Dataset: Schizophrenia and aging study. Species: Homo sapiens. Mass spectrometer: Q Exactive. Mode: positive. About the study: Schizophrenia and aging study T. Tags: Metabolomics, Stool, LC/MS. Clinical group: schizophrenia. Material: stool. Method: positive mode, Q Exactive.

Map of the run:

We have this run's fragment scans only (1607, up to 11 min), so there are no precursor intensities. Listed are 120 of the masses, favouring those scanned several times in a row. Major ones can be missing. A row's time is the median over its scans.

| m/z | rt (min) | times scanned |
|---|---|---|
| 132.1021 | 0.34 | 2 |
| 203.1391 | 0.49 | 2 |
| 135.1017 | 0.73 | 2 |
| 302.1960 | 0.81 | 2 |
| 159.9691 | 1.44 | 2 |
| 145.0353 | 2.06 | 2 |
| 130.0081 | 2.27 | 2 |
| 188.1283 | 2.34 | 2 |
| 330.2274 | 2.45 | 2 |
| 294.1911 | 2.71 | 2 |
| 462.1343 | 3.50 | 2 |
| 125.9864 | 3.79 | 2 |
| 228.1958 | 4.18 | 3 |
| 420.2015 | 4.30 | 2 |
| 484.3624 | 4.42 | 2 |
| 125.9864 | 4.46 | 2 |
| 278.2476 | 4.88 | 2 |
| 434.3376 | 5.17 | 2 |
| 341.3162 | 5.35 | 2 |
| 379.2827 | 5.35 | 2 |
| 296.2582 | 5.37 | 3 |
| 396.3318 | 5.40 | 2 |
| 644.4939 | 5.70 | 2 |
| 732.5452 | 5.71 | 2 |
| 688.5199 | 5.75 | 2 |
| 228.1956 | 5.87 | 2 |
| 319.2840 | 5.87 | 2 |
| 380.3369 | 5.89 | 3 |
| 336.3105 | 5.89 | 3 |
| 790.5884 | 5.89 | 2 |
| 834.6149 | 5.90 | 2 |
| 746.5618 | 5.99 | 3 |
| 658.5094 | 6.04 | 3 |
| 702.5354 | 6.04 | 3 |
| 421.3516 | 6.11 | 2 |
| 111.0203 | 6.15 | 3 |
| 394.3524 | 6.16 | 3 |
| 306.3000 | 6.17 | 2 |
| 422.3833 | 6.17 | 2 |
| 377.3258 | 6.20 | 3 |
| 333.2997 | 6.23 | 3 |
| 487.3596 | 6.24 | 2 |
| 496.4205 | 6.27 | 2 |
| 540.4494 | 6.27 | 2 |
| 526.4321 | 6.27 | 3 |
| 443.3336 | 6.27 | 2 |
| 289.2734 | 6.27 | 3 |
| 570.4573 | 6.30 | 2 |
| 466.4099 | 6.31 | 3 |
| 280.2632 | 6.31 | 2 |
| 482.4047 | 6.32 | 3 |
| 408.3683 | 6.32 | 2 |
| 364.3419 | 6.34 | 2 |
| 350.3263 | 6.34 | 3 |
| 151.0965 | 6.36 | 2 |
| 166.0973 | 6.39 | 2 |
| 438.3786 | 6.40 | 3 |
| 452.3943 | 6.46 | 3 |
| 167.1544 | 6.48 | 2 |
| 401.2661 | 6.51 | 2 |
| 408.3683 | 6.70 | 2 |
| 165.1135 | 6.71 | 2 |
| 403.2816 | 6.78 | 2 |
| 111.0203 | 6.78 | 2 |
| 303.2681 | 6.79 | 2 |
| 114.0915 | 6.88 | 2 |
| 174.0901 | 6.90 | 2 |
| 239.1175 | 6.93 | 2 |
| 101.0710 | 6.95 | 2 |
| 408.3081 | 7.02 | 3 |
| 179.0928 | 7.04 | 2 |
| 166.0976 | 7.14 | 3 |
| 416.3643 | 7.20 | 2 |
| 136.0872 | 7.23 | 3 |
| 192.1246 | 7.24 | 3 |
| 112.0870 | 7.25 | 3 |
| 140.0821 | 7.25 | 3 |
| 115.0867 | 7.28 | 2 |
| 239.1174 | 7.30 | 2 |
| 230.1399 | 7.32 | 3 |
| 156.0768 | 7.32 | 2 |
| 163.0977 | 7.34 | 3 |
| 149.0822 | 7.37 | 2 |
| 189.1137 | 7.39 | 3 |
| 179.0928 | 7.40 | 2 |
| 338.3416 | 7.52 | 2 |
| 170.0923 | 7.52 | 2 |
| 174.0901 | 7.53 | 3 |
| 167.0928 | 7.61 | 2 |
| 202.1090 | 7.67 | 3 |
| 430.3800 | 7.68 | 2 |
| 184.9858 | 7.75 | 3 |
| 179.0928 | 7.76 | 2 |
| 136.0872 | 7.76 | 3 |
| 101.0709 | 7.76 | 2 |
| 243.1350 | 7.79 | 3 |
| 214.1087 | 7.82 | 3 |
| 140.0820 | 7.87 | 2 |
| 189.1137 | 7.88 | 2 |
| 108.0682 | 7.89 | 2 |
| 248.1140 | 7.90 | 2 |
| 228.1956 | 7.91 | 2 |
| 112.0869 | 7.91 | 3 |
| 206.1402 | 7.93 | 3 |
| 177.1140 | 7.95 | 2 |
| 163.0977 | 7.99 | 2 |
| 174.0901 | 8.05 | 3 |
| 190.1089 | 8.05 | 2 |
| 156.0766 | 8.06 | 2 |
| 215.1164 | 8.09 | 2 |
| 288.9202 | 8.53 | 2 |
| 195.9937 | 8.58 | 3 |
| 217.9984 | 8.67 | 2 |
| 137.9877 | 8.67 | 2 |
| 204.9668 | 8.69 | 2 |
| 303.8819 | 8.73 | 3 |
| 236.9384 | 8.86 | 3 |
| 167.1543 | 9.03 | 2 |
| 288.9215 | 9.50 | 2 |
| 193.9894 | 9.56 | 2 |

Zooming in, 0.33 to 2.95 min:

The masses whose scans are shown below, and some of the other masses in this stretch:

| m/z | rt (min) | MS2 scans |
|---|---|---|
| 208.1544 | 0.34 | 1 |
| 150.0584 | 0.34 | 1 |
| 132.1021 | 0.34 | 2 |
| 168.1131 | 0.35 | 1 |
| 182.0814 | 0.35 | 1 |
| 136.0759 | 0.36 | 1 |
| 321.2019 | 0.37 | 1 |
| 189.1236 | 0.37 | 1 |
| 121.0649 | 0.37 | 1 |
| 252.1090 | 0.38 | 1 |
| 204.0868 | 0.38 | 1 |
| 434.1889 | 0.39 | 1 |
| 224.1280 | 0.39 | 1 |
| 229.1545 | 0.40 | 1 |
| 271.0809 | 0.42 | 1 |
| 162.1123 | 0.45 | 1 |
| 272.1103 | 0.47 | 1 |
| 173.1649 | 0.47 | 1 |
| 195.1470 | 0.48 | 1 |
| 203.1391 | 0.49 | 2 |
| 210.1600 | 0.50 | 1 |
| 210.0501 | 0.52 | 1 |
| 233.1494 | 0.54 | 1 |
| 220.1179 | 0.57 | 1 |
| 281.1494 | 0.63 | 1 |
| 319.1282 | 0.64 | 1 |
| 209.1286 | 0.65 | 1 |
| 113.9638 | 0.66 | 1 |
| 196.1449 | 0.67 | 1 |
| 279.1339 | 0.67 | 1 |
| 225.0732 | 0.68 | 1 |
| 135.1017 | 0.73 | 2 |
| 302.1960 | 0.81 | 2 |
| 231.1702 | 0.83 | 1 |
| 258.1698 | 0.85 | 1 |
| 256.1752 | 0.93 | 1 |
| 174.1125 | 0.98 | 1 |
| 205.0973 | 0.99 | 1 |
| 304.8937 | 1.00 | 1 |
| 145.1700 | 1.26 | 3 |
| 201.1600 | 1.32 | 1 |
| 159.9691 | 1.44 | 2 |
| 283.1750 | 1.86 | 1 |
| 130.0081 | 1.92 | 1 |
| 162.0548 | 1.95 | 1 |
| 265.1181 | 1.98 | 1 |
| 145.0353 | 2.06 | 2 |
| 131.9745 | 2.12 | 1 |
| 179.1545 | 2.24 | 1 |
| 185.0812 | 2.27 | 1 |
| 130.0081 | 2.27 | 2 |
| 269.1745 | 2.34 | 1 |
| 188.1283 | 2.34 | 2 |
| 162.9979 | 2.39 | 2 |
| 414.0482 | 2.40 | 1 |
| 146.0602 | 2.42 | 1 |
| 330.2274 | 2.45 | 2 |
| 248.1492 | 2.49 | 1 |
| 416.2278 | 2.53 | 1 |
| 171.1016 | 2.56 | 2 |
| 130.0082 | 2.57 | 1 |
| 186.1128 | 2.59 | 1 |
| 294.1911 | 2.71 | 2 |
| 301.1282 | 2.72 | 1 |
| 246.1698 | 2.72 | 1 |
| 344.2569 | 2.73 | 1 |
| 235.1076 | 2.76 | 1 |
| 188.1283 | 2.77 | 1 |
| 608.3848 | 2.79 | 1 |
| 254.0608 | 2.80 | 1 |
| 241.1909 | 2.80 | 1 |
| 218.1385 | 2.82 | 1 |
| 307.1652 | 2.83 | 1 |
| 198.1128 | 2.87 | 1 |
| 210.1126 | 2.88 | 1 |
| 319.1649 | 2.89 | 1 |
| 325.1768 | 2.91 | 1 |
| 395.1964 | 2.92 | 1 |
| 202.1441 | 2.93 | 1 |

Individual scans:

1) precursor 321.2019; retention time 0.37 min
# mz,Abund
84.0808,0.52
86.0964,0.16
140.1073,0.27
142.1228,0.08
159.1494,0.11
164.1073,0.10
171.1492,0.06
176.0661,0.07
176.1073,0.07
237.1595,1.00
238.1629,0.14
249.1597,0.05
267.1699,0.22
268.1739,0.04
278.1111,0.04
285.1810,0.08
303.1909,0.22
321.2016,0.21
C14H29N2O6+; most likely C14H28N2O6 as [M+H]+. No structure assigned. Confidence 0.97.
Fragment ions: 84.0808 C5H10N+ | 86.0964 C5H12N+ | 140.1073 C8H14NO+ (loss of C6H15NO5) | 142.1228 C8H16NO+ (loss of C6H13NO5) | 159.1494 C8H19N2O+ (loss of C6H10O5) | 164.1073 C10H14NO+ | 171.1492 C9H19N2O+ (loss of C5H10O5) | 176.1073 C11H14NO+ | 237.1595 C13H21N2O2+ | 249.1597 C14H21N2O2+ | 267.1699 C14H23N2O3+ (loss of 3 H2O) | 285.1810 C14H25N2O4+ (loss of 2 H2O) | 303.1909 C14H27N2O5+ (loss of H2O) | 321.2016 C14H29N2O6+ (precursor)
Structure candidates for C14H28N2O6 [M+H]+, most likely first: CCC(=O)NCCCCCNCC(=O)C(O)C(O)C(O)CO (in silico): 20% | none of these: 80%

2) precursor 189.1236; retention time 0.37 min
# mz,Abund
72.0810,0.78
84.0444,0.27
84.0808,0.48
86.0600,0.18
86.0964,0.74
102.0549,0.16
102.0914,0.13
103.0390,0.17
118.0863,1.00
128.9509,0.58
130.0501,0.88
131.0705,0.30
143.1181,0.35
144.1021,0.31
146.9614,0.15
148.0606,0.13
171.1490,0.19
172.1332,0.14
C8H17N2O3+; most likely C8H16N2O3 as [M+H]+. No structure assigned. Confidence 0.91.
Fragment ions: 72.0810 C4H10N+ (loss of C4H7NO3) | 84.0444 C4H6NO+ (loss of C4H11NO2) | 84.0808 C5H10N+ (loss of C3H7NO3) | 86.0600 C4H8NO+ (loss of C4H9NO2) | 86.0964 C5H12N+ (loss of C3H5NO3) | 102.0549 C4H8NO2+ (loss of C4H9NO) | 102.0914 C5H12NO+ (loss of C3H5NO2) | 103.0390 C4H7O3+ (loss of C4H10N2) | 118.0863 C5H12NO2+ (loss of C3H5NO) | 130.0501 C5H8NO3+ (loss of C3H9N) | 131.0705 C6H11O3+ (loss of C2H6N2) | 143.1181 C7H15N2O+ (loss of CH2O2) | 144.1021 C7H14NO2+ (loss of CH3NO)

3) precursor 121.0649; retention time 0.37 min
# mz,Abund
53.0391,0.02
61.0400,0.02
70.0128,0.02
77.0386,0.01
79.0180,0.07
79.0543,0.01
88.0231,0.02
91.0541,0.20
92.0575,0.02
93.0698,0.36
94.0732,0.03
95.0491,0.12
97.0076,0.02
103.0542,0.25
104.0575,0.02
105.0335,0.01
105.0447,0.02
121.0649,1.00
The ion is C8H9O+. Confidence 1.00.
Fragment ions: 53.0391 C4H5+ (loss of C4H4O) | 79.0180 C5H3O+ (loss of C3H6) | 91.0541 C7H7+ (loss of CH2O) | 93.0698 C7H9+ (loss of CO) | 95.0491 C6H7O+ (loss of C2H2) | 103.0542 C8H7+ (loss of H2O) | 121.0649 C8H9O+ (precursor)

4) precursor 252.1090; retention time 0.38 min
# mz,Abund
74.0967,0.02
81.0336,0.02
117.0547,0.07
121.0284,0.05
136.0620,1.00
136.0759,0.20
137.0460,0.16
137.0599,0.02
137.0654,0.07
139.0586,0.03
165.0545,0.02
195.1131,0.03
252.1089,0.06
Tentatively Deoxyadenosine, Nc1ncnc2c1ncn2C1CC(O)C(CO)O1 or a related isomer (C10H13N5O3, [M+H]+). Confidence 0.66.
Fragment ions: 117.0547 C5H9O3+ (loss of C5H5N5) | 121.0284 C7H5O2+ (loss of C3H9N5O) | 136.0620 C5H6N5+ (loss of C5H8O3) | 136.0759 C8H10NO+ (loss of C2H4N4O2) | 137.0460 C5H5N4O+ (loss of C5H9NO2) | 252.1089 C10H14N5O3+ (precursor)
Structure candidates for C10H13N5O3 [M+H]+, most likely first: Deoxyadenosine, Nc1ncnc2c1ncn2C1CC(O)C(CO)O1: 37% | none of these: 63%

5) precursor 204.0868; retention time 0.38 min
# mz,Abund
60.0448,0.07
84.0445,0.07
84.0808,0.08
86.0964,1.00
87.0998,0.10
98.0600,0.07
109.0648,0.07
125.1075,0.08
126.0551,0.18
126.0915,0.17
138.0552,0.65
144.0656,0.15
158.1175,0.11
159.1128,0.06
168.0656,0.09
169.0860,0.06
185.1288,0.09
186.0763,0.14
The ion is C8H14NO5+. Confidence 1.00.
Fragment ions: 60.0448 C2H6NO+ (loss of C6H8O4) | 84.0445 C4H6NO+ (loss of C4H8O4) | 84.0808 C5H10N+ (loss of C3H4O5) | 86.0964 C5H12N+ (loss of C3H2O5) | 98.0600 C5H8NO+ (loss of C3H6O4) | 109.0648 C7H9O+ (loss of CH5NO4) | 126.0551 C6H8NO2+ (loss of C2H6O3) | 126.0915 C7H12NO+ (loss of CH2O4) | 138.0552 C7H8NO2+ | 144.0656 C6H10NO3+ (loss of C2H4O2) | 168.0656 C8H10NO3+ (loss of 2 H2O) | 186.0763 C8H12NO4+ (loss of H2O)

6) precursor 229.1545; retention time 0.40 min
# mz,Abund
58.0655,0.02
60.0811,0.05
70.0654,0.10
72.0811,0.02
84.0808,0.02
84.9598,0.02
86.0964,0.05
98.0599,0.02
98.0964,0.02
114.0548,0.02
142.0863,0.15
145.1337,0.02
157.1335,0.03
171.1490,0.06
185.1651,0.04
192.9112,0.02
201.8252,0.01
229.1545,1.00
The ion is C11H21N2O3+. Confidence 0.99. Class: Carboxylic acids and derivatives.
Fragment ions: 58.0655 C3H8N+ (loss of C8H13NO3) | 60.0811 C3H10N+ (loss of C8H11NO3) | 70.0654 C4H8N+ (loss of C7H13NO3) | 72.0811 C4H10N+ (loss of C7H11NO3) | 84.0808 C5H10N+ (loss of C6H11NO3) | 86.0964 C5H12N+ (loss of C6H9NO3) | 98.0599 C5H8NO+ (loss of C6H13NO2) | 98.0964 C6H12N+ (loss of C5H9NO3) | 114.0548 C5H8NO2+ (loss of C6H13NO) | 142.0863 C7H12NO2+ (loss of C4H9NO) | 145.1337 C7H17N2O+ (loss of C4H4O2) | 157.1335 C8H17N2O+ (loss of C3H4O2) | 171.1490 C9H19N2O+ (loss of C2H2O2) | 185.1651 C10H21N2O+ (loss of CO2) | 229.1545 C11H21N2O3+ (precursor)
Structure candidates for C11H20N2O3 [M]+, most likely first: Tmap, CC(C(=O)N1CCCC1C(=O)[O-])[N+](C)(C)C: 18% | none of these: 82%

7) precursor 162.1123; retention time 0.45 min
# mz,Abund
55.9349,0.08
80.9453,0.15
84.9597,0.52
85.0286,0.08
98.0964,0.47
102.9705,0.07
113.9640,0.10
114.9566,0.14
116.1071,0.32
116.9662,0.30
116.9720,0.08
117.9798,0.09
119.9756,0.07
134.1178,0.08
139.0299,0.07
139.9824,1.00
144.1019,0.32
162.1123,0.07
Best ion formula, uncertain: C7H16NO3+. Much of the strong signal is not assigned to this ion.

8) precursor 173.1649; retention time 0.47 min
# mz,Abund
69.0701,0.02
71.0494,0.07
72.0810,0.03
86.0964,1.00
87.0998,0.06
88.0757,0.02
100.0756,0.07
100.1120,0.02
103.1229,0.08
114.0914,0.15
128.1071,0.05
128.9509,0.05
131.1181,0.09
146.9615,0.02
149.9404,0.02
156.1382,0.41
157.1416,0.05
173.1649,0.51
C9H21N2O+; most likely C9H20N2O as [M+H]+. No structure assigned. Confidence 0.97.
Fragment ions: 71.0494 C4H7O+ (loss of C5H14N2) | 86.0964 C5H12N+ (loss of C4H9NO) | 100.0756 C5H10NO+ (loss of C4H11N) | 103.1229 C5H15N2+ (loss of C4H6O) | 114.0914 C6H12NO+ (loss of C3H9N) | 128.1071 C7H14NO+ (loss of C2H7N) | 131.1181 C6H15N2O+ (loss of C3H6) | 156.1382 C9H18NO+ (loss of NH3) | 173.1649 C9H21N2O+ (precursor)

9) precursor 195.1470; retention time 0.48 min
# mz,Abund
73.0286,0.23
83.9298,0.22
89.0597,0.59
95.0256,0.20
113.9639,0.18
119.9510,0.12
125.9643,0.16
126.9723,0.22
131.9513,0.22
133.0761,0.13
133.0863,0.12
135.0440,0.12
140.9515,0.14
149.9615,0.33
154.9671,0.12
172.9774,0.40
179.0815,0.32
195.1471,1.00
Comes out with scan 8, and the two masses fit one molecule, C9H20N2O, as [M+H]+ there and [M+Na]+ here. That would make the ion C9H20N2NaO+.

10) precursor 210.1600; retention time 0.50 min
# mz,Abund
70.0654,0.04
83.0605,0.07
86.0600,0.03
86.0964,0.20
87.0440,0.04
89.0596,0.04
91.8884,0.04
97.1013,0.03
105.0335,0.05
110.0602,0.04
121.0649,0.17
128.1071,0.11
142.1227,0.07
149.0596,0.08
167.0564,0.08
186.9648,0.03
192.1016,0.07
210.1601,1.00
Fragments with one fitting formula: 142.1227 C8H16NO+, 128.1071 C7H14NO+, 121.0649 C8H9O+, 110.0602 C6H8NO+, 97.1013 C7H13+, 86.0964 C5H12N+, 86.0600 C4H8NO+, 83.0605 C4H7N2+, 70.0654 C4H8N+. Formula candidates: C11H20N3O+ 0.31.

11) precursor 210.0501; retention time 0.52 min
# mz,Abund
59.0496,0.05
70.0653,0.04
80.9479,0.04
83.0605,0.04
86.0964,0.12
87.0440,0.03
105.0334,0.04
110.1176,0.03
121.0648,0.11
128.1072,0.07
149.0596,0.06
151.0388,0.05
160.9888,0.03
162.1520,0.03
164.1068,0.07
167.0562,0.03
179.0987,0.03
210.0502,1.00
Fragments with one fitting formula: 87.0440 C4H7O2+, 83.0605 C4H7N2+, 59.0496 C3H7O+.

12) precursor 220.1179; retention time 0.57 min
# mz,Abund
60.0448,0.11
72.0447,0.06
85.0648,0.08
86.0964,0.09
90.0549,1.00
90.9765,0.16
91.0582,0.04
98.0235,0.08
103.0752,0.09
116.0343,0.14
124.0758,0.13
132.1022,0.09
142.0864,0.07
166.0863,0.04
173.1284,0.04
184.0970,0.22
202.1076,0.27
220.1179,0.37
[M+H]+ of pantothenic acid (C9H17NO5); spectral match. C(CNC(=O)C(O)C(C)(C)CO)C(=O)O Isomers are not excluded.
Fragment ions: 72.0447 C3H6NO+ (loss of C6H12O4) | 85.0648 C5H9O+ (loss of C4H9NO4) | 86.0964 C5H12N+ (loss of C4H6O5) | 90.0549 C3H8NO2+ (loss of C6H10O3) | 98.0235 C4H4NO2+ | 103.0752 C5H11O2+ (*C(O)C(C)(C)CO) | 116.0343 C4H6NO3+ (*C(=O)NCCC(=O)O) | 124.0758 C7H10NO+ | 142.0864 C7H12NO2+ (loss of C2H6O3) | 166.0863 C9H12NO2+ (loss of 3 H2O) | 184.0970 C9H14NO3+ (loss of 2 H2O) | 202.1076 C9H16NO4+ (loss of H2O) | 220.1179 C9H18NO5+ (precursor)

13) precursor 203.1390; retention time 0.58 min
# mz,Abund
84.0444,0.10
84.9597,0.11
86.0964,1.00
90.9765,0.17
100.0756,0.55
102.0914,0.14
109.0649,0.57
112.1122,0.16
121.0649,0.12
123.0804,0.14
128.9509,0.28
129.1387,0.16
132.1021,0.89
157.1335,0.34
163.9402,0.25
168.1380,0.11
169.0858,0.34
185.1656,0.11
The ion is C9H19N2O3+. Confidence 1.00.
Fragment ions: 84.0444 C4H6NO+ (loss of C5H13NO2) | 86.0964 C5H12N+ (loss of C4H7NO3) | 100.0756 C5H10NO+ (loss of C4H9NO2) | 102.0914 C5H12NO+ (loss of C4H7NO2) | 109.0649 C7H9O+ | 112.1122 C7H14N+ (loss of C2H5NO3) | 121.0649 C8H9O+ | 123.0804 C8H11O+ | 129.1387 C7H17N2+ (loss of C2H2O3) | 132.1021 C6H14NO2+ (loss of C3H5NO) | 157.1335 C8H17N2O+ (loss of CH2O2)
Structure candidates for C9H18N2O3 [M+H]+, most likely first: Ala-Ile, CCC(C)C(NC(=O)C(C)N)C(=O)O: 21% | Ala-Leu, CC(C)CC(NC(=O)C(C)N)C(=O)O: 14% | none of these: 65%

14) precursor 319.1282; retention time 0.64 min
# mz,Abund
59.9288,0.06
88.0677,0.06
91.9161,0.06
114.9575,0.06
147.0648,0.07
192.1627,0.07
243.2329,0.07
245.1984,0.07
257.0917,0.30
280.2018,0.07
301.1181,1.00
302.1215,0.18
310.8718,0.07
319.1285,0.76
Precursor loses H2O to 301.1181. Formula candidates: C16H19N2O5+ 0.86. If right, neutral C16H18N2O5, [M+H]+. Under C16H19N2O5+: assigned product ions: 301.1181 C16H17N2O4+, 257.0917 C14H13N2O3+, 147.0648 C6H11O4+.

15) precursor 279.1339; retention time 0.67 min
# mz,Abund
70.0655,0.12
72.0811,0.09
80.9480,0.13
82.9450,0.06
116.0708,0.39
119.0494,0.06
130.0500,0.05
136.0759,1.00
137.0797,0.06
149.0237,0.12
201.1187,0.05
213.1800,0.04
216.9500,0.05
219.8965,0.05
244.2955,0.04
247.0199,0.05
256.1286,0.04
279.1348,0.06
[M+H]+ of C14H18N2O4; probably tyrosyl-proline, NC(Cc1ccc(O)cc1)C(=O)N1CCCC1C(=O)O or a near isomer. Confidence 0.75.
Fragment ions: 70.0655 C4H8N+ | 72.0811 C4H10N+ | 116.0708 C5H10NO2+ (loss of C9H9NO2) | 119.0494 C8H7O+ (loss of C6H12N2O3) | 130.0500 C5H8NO3+ (loss of C9H11NO) | 136.0759 C8H10NO+ (loss of C6H9NO3) | 149.0237 C8H5O3+ (loss of C6H14N2O) | 279.1348 C14H19N2O4+ (precursor)

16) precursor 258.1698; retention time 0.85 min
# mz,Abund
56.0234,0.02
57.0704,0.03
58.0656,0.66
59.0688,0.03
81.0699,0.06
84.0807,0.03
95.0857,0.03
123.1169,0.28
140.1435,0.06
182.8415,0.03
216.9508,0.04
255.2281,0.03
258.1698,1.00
C13H24NO4+; most likely C13H23NO4 as [M+H]+. No structure assigned. Confidence 0.98.
Fragment ions: 57.0704 C4H9+ | 58.0656 C3H8N+ | 81.0699 C6H9+ (loss of C7H15NO4) | 84.0807 C5H10N+ (loss of C8H14O4) | 95.0857 C7H11+ (loss of C6H13NO4) | 123.1169 C9H15+ (loss of C4H9NO4) | 140.1435 C9H18N+ (loss of C4H6O4) | 258.1698 C13H24NO4+ (precursor)
Structure candidates for C13H23NO4 [M+H]+, most likely first: 4-oxo-4-(2,2,6,6-tetramethylpiperidin-4-yl)oxybutanoic acid, CC1(C)CC(OC(=O)CCC(=O)O)CC(C)(C)N1: 39% | COC(=O)CC(=O)OC1CC(C)(C)NC(C)(C)C1: 7% | none of these: 54%

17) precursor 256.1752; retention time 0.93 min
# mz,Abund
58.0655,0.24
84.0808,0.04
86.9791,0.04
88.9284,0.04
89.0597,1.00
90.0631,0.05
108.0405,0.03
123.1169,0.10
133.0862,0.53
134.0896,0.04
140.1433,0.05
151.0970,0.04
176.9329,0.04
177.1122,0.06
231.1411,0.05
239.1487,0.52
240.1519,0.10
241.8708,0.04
The ion is C10H26NO6+. Confidence 1.00. Class: Organooxygen compounds.
Fragment ions: 89.0597 C4H9O2+ | 123.1169 C9H15+ | 133.0862 C6H13O3+ | 151.0970 C6H15O4+ (loss of C4H11NO2) | 177.1122 C8H17O4+ | 239.1487 C10H23O6+ (loss of NH3)

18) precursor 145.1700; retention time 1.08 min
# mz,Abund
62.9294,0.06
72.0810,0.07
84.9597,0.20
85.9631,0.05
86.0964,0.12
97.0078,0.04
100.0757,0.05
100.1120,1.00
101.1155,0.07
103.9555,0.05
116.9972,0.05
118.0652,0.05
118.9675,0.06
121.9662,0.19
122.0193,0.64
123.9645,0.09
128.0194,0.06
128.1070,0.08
C8H21N2+; most likely C8H20N2 as [M+H]+. No structure assigned. Confidence 0.91.
Fragment ions: 72.0810 C4H10N+ (loss of C4H11N) | 86.0964 C5H12N+ (loss of C3H9N) | 100.1120 C6H14N+ (loss of C2H7N)

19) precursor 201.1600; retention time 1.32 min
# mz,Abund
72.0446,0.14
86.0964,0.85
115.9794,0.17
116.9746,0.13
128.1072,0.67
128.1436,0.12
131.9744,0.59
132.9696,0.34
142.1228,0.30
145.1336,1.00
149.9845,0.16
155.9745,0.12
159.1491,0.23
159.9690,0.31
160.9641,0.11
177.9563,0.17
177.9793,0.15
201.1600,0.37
C10H21N2O2+; most likely C10H20N2O2 as [M+H]+. No structure assigned. Confidence 0.95.
Fragment ions: 72.0446 C3H6NO+ (loss of C7H15NO) | 86.0964 C5H12N+ (loss of C5H9NO2) | 128.1072 C7H14NO+ (loss of C3H7NO) | 128.1436 C8H18N+ (loss of C2H3NO2) | 142.1228 C8H16NO+ (loss of C2H5NO) | 145.1336 C7H17N2O+ (loss of C3H4O) | 159.1491 C8H19N2O+ (loss of C2H2O) | 201.1600 C10H21N2O2+ (precursor)
Structure candidates for C10H20N2O2 [M+H]+, most likely first: CCC(=O)NCCCCCNC(C)=O (in silico): 15% | none of these: 85%

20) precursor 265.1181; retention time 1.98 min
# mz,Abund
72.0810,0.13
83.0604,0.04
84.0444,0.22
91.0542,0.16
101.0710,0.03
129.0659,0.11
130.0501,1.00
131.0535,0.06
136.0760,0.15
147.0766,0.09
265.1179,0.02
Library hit: Phenylacetylglutamine; C13H16N2O4; [M+H]+; NC(=O)CCC(NC(=O)Cc1ccccc1)C(=O)O. No standard was run, so an isomer is possible.
Fragment ions: 83.0604 C4H7N2+ (loss of C9H10O4) | 84.0444 C4H6NO+ (loss of C9H11NO3) | 91.0542 C7H7+ benzyl/tropylium | 101.0710 C4H9N2O+ (loss of C9H8O3) | 129.0659 C5H9N2O2+ (loss of C8H8O2) | 130.0501 C5H8NO3+ (*C(CCC(N)=O)C(=O)O) | 136.0760 C8H10NO+ (*NC(=O)Cc1ccccc1) | 147.0766 C5H11N2O3+ (*NC(CCC(N)=O)C(=O)O) | 265.1179 C13H17N2O4+ (precursor)

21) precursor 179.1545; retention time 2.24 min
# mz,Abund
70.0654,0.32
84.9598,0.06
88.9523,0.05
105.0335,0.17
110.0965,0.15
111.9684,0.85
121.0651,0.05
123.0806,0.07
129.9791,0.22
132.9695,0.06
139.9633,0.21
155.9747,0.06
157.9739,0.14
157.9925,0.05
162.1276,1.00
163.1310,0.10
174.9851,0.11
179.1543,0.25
The ion is C11H19N2+. Much of the strong signal is not assigned to this ion.

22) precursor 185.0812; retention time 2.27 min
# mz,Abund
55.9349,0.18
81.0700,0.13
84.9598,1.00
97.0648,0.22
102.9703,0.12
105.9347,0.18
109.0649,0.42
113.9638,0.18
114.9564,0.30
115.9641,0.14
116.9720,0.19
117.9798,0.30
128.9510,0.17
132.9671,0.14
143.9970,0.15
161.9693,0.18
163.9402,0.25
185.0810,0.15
The ion is C9H13O4+. This scan alone may not settle the call. Much of the strong signal is not assigned to this ion.

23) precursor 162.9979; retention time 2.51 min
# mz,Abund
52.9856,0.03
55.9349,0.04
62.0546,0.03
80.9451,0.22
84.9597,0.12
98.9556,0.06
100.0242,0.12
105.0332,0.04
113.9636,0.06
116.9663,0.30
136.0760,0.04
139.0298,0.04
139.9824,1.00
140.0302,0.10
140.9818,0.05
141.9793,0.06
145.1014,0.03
Reads as inorganic or metal-containing ion. Confidence 0.80.

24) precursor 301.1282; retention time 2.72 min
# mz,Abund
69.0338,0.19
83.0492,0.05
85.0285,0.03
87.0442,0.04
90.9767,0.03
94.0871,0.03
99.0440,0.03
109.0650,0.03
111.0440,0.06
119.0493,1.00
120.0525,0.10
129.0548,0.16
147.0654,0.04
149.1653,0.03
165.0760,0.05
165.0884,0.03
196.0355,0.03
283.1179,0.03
[M+H]+ of C14H20O7; best candidate, uncertain: Cc1ccc(C(=O)OCC(O)C(O)C(O)C(O)CO)cc1. Confidence 0.63.
Fragment ions: 69.0338 C4H5O+ | 83.0492 C5H7O+ | 111.0440 C6H7O2+ (loss of C8H14O5) | 119.0493 C8H7O+ (loss of C6H14O6) | 129.0548 C6H9O3+ (loss of C8H12O4) | 147.0654 C6H11O4+ (loss of C8H10O3) | 165.0760 C6H13O5+ (loss of C8H8O2)
Structure candidates for C14H20O7 [M+H]+, most likely first: Cc1ccc(C(=O)OCC(O)C(O)C(O)C(O)CO)cc1: 63% | Cc1ccccc1C(=O)OCC(O)C(O)C(O)C(O)CO: 4% | none of these: 33%

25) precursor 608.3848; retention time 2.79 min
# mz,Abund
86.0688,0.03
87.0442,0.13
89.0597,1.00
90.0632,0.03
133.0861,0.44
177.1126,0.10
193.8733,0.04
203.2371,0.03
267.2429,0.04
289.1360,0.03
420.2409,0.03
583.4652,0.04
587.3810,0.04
Best structure, with high confidence: HO-PEG13-OH, OCCOCCOCCOCCOCCOCCOCCOCCOCCOCCOCCOCCOCCO (C26H54O14, [M+NH4]+). Confidence 0.96.
Fragment ions: 87.0442 C4H7O2+ | 89.0597 C4H9O2+ (*CCOCCO) | 133.0861 C6H13O3+ (*CCOCCOCCO) | 177.1126 C8H17O4+ (*CCOCCOCCOCCO)
Structure candidates for C26H54O14 [M+NH4]+, most likely first: HO-PEG13-OH, OCCOCCOCCOCCOCCOCCOCCOCCOCCOCCOCCOCCOCCO: 96% | none of these: 4%

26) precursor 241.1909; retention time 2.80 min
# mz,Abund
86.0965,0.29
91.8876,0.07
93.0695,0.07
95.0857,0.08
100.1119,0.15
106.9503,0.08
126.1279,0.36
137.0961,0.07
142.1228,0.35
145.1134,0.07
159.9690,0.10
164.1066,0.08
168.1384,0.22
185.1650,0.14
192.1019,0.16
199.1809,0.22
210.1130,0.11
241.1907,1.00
C13H25N2O2+; most likely C13H24N2O2 as [M+H]+. No structure assigned. Confidence 0.80.
Fragment ions: 86.0965 C5H12N+ (loss of C8H13NO2) | 93.0695 C7H9+ (loss of C6H16N2O2) | 95.0857 C7H11+ (loss of C6H14N2O2) | 100.1119 C6H14N+ (loss of C7H11NO2) | 126.1279 C8H16N+ (loss of C5H9NO2) | 137.0961 C9H13O+ (loss of C4H12N2O) | 142.1228 C8H16NO+ (loss of C5H9NO) | 164.1066 C10H14NO+ | 168.1384 C10H18NO+ (loss of C3H7NO) | 185.1650 C10H21N2O+ (loss of C3H4O) | 199.1809 C11H23N2O+ (loss of C2H2O) | 241.1907 C13H25N2O2+ (precursor)

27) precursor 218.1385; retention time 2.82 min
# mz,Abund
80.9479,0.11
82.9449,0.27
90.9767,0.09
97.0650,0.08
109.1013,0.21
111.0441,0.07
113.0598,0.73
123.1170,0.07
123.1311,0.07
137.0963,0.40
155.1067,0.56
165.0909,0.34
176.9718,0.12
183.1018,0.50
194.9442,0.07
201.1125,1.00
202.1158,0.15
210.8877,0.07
The ion is C10H20NO4+. Confidence 1.00.
Fragment ions: 97.0650 C6H9O+ (loss of C4H11NO3) | 109.1013 C8H13+ (loss of C2H7NO4) | 111.0441 C6H7O2+ | 113.0598 C6H9O2+ (loss of C4H11NO2) | 123.1170 C9H15+ (loss of CH5NO4) | 137.0963 C9H13O+ | 155.1067 C9H15O2+ (loss of CH5NO2) | 165.0909 C10H13O2+ (loss of 2 H2O + NH3) | 183.1018 C10H15O3+ (loss of H2O + NH3) | 201.1125 C10H17O4+ (loss of NH3)

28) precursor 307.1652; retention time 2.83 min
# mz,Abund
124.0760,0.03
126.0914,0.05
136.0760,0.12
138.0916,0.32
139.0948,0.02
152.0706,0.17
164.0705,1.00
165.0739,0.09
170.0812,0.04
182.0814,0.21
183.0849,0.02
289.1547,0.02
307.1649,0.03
The ion is C16H23N2O4+. Confidence 0.99.
Fragment ions: 126.0914 C7H12NO+ (loss of C9H11NO3) | 136.0760 C8H10NO+ (loss of C8H13NO3) | 138.0916 C8H12NO+ (loss of C8H11NO3) | 152.0706 C8H10NO2+ (loss of C8H13NO2) | 164.0705 C9H10NO2+ (loss of C7H13NO2) | 182.0814 C9H12NO3+ (loss of C7H11NO) | 307.1649 C16H23N2O4+ (precursor)

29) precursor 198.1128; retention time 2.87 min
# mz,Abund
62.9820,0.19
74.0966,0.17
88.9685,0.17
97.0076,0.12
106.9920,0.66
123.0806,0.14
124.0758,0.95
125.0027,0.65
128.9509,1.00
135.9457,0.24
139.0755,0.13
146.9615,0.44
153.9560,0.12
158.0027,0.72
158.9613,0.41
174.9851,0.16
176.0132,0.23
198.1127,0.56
C10H16NO3+; most likely C10H15NO3 as [M+H]+. No structure assigned. Much of the strong signal is not assigned to this ion.

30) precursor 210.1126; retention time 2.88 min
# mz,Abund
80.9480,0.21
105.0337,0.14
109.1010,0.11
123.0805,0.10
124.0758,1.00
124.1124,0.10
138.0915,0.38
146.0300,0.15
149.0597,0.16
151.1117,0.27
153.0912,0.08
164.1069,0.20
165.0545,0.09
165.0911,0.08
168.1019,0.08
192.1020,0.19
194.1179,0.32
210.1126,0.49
The ion is C11H16NO3+. Confidence 0.99.
Fragment ions: 105.0337 C7H5O+ (loss of C4H11NO2) | 109.1010 C8H13+ (loss of C3H3NO3) | 123.0805 C8H11O+ (loss of C3H5NO2) | 124.0758 C7H10NO+ (loss of C4H6O2) | 124.1124 C8H14N+ (loss of C3H2O3) | 138.0915 C8H12NO+ (loss of C3H4O2) | 149.0597 C9H9O2+ (loss of C2H7NO) | 151.1117 C10H15O+ (loss of CHNO2) | 153.0912 C9H13O2+ (loss of C2H3NO) | 164.1069 C10H14NO+ (loss of CH2O2) | 165.0545 C9H9O3+ (loss of C2H7N) | 165.0911 C10H13O2+ (loss of CH3NO) | 168.1019 C9H14NO2+ (loss of C2H2O) | 192.1020 C11H14NO2+ (loss of H2O) | 210.1126 C11H16NO3+ (precursor)

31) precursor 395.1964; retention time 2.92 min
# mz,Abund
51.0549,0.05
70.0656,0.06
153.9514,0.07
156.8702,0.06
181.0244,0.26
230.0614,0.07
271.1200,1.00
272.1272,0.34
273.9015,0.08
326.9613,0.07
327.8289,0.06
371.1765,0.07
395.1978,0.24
Best ion formula, uncertain: C23H27N2O4+. Confidence 0.75.
Fragment ions: 70.0656 C4H8N+ | 181.0244 C7H5N2O4+ | 271.1200 C16H17NO3+• | 395.1978 C23H27N2O4+ (precursor)

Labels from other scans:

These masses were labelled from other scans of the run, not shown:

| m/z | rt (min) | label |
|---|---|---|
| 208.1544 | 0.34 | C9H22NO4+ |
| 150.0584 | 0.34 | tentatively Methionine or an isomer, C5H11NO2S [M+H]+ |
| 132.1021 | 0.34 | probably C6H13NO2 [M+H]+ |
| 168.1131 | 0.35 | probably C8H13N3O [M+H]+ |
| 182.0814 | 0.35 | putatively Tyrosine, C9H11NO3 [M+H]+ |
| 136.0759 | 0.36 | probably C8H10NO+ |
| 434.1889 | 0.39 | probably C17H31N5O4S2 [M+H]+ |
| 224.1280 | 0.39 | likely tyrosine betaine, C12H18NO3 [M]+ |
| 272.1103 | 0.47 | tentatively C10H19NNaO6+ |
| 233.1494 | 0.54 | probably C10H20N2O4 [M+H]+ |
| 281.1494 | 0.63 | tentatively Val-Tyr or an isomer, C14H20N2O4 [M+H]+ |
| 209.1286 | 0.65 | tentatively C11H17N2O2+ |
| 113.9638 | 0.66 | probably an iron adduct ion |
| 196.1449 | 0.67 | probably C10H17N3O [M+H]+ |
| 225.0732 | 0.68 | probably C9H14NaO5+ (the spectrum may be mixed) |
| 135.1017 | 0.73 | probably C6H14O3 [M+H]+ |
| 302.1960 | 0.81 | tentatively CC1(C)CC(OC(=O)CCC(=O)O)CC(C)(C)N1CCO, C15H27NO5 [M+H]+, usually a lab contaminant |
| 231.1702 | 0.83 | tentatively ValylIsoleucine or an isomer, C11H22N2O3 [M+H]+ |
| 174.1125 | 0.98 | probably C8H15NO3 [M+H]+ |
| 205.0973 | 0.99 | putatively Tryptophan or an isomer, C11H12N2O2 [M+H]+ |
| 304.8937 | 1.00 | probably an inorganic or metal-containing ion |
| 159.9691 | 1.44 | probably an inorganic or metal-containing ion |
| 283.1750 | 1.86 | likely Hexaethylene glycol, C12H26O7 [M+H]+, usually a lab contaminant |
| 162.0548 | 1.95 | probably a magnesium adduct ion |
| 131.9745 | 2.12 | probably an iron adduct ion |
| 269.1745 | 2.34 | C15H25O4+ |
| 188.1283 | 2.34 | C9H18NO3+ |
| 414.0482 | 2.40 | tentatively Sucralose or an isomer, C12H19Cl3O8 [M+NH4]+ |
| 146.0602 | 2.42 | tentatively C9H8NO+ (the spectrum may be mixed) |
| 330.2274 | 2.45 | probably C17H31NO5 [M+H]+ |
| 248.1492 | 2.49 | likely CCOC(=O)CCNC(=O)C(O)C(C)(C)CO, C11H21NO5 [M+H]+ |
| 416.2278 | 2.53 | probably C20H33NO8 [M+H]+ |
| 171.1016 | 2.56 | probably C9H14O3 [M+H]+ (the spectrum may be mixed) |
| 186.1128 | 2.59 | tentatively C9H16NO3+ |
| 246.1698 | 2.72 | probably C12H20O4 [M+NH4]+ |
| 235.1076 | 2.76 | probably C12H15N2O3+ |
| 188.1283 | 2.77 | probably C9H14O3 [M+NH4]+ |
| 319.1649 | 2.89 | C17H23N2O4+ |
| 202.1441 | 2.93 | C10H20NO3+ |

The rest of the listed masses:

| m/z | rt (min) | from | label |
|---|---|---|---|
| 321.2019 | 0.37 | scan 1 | probably C14H28N2O6 [M+H]+ |
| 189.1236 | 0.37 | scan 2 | probably C8H16N2O3 [M+H]+ |
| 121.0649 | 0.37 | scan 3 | C8H9O+ |
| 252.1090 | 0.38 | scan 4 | tentatively Deoxyadenosine or an isomer, C10H13N5O3 [M+H]+ |
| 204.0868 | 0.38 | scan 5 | C8H14NO5+ |
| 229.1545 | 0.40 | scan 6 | C11H21N2O3+ |
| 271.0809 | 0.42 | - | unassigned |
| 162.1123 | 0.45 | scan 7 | tentatively C7H16NO3+ (the spectrum may be mixed) |
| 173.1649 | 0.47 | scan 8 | probably C9H20N2O [M+H]+ |
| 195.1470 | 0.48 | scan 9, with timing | probably [M+Na]+ of the molecule that gives 173.1649 (C9H20N2O) |
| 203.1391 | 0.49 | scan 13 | C9H19N2O3+ |
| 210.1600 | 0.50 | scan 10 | unassigned |
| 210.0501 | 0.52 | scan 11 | unassigned |
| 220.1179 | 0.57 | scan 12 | putatively pantothenic acid, C9H17NO5 [M+H]+ |
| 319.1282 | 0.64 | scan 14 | unassigned |
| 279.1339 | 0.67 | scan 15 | likely tyrosyl-proline or an isomer, C14H18N2O4 [M+H]+ |
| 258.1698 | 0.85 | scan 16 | probably C13H23NO4 [M+H]+ |
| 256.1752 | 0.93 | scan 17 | C10H26NO6+ |
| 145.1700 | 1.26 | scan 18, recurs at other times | probably C8H20N2 [M+H]+ (perhaps background, or a peak's tail) |
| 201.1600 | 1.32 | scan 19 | probably C10H20N2O2 [M+H]+ |
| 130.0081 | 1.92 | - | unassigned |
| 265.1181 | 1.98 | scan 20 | putatively Phenylacetylglutamine, C13H16N2O4 [M+H]+ |
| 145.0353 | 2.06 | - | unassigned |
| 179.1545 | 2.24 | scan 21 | probably C11H19N2+ (the spectrum may be mixed) |
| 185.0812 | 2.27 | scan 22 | probably C9H13O4+ (the spectrum may be mixed) |
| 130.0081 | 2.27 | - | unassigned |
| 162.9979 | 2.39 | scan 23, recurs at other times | probably an inorganic or metal-containing ion (perhaps background, or a peak's tail) |
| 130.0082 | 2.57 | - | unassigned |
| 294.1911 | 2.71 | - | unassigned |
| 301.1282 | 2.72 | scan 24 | tentatively Cc1ccc(C(=O)OCC(O)C(O)C(O)C(O)CO)cc1, C14H20O7 [M+H]+ |
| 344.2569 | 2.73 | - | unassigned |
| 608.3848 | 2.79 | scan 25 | HO-PEG13-OH, C26H54O14 [M+NH4]+, usually a lab contaminant |
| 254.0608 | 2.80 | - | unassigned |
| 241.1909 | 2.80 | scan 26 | probably C13H24N2O2 [M+H]+ |
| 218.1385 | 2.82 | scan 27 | C10H20NO4+ |
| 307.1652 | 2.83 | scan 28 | C16H23N2O4+ |
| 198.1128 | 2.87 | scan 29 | probably C10H15NO3 [M+H]+ (the spectrum may be mixed) |
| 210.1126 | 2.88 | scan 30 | C11H16NO3+ |
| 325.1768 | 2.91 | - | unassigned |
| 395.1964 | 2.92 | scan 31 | tentatively C23H27N2O4+ |

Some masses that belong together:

- At 0.47 min, 2 masses probably come from one molecule, C9H20N2O: 173.1649 [M+H]+ and 195.1470 [M+Na]+.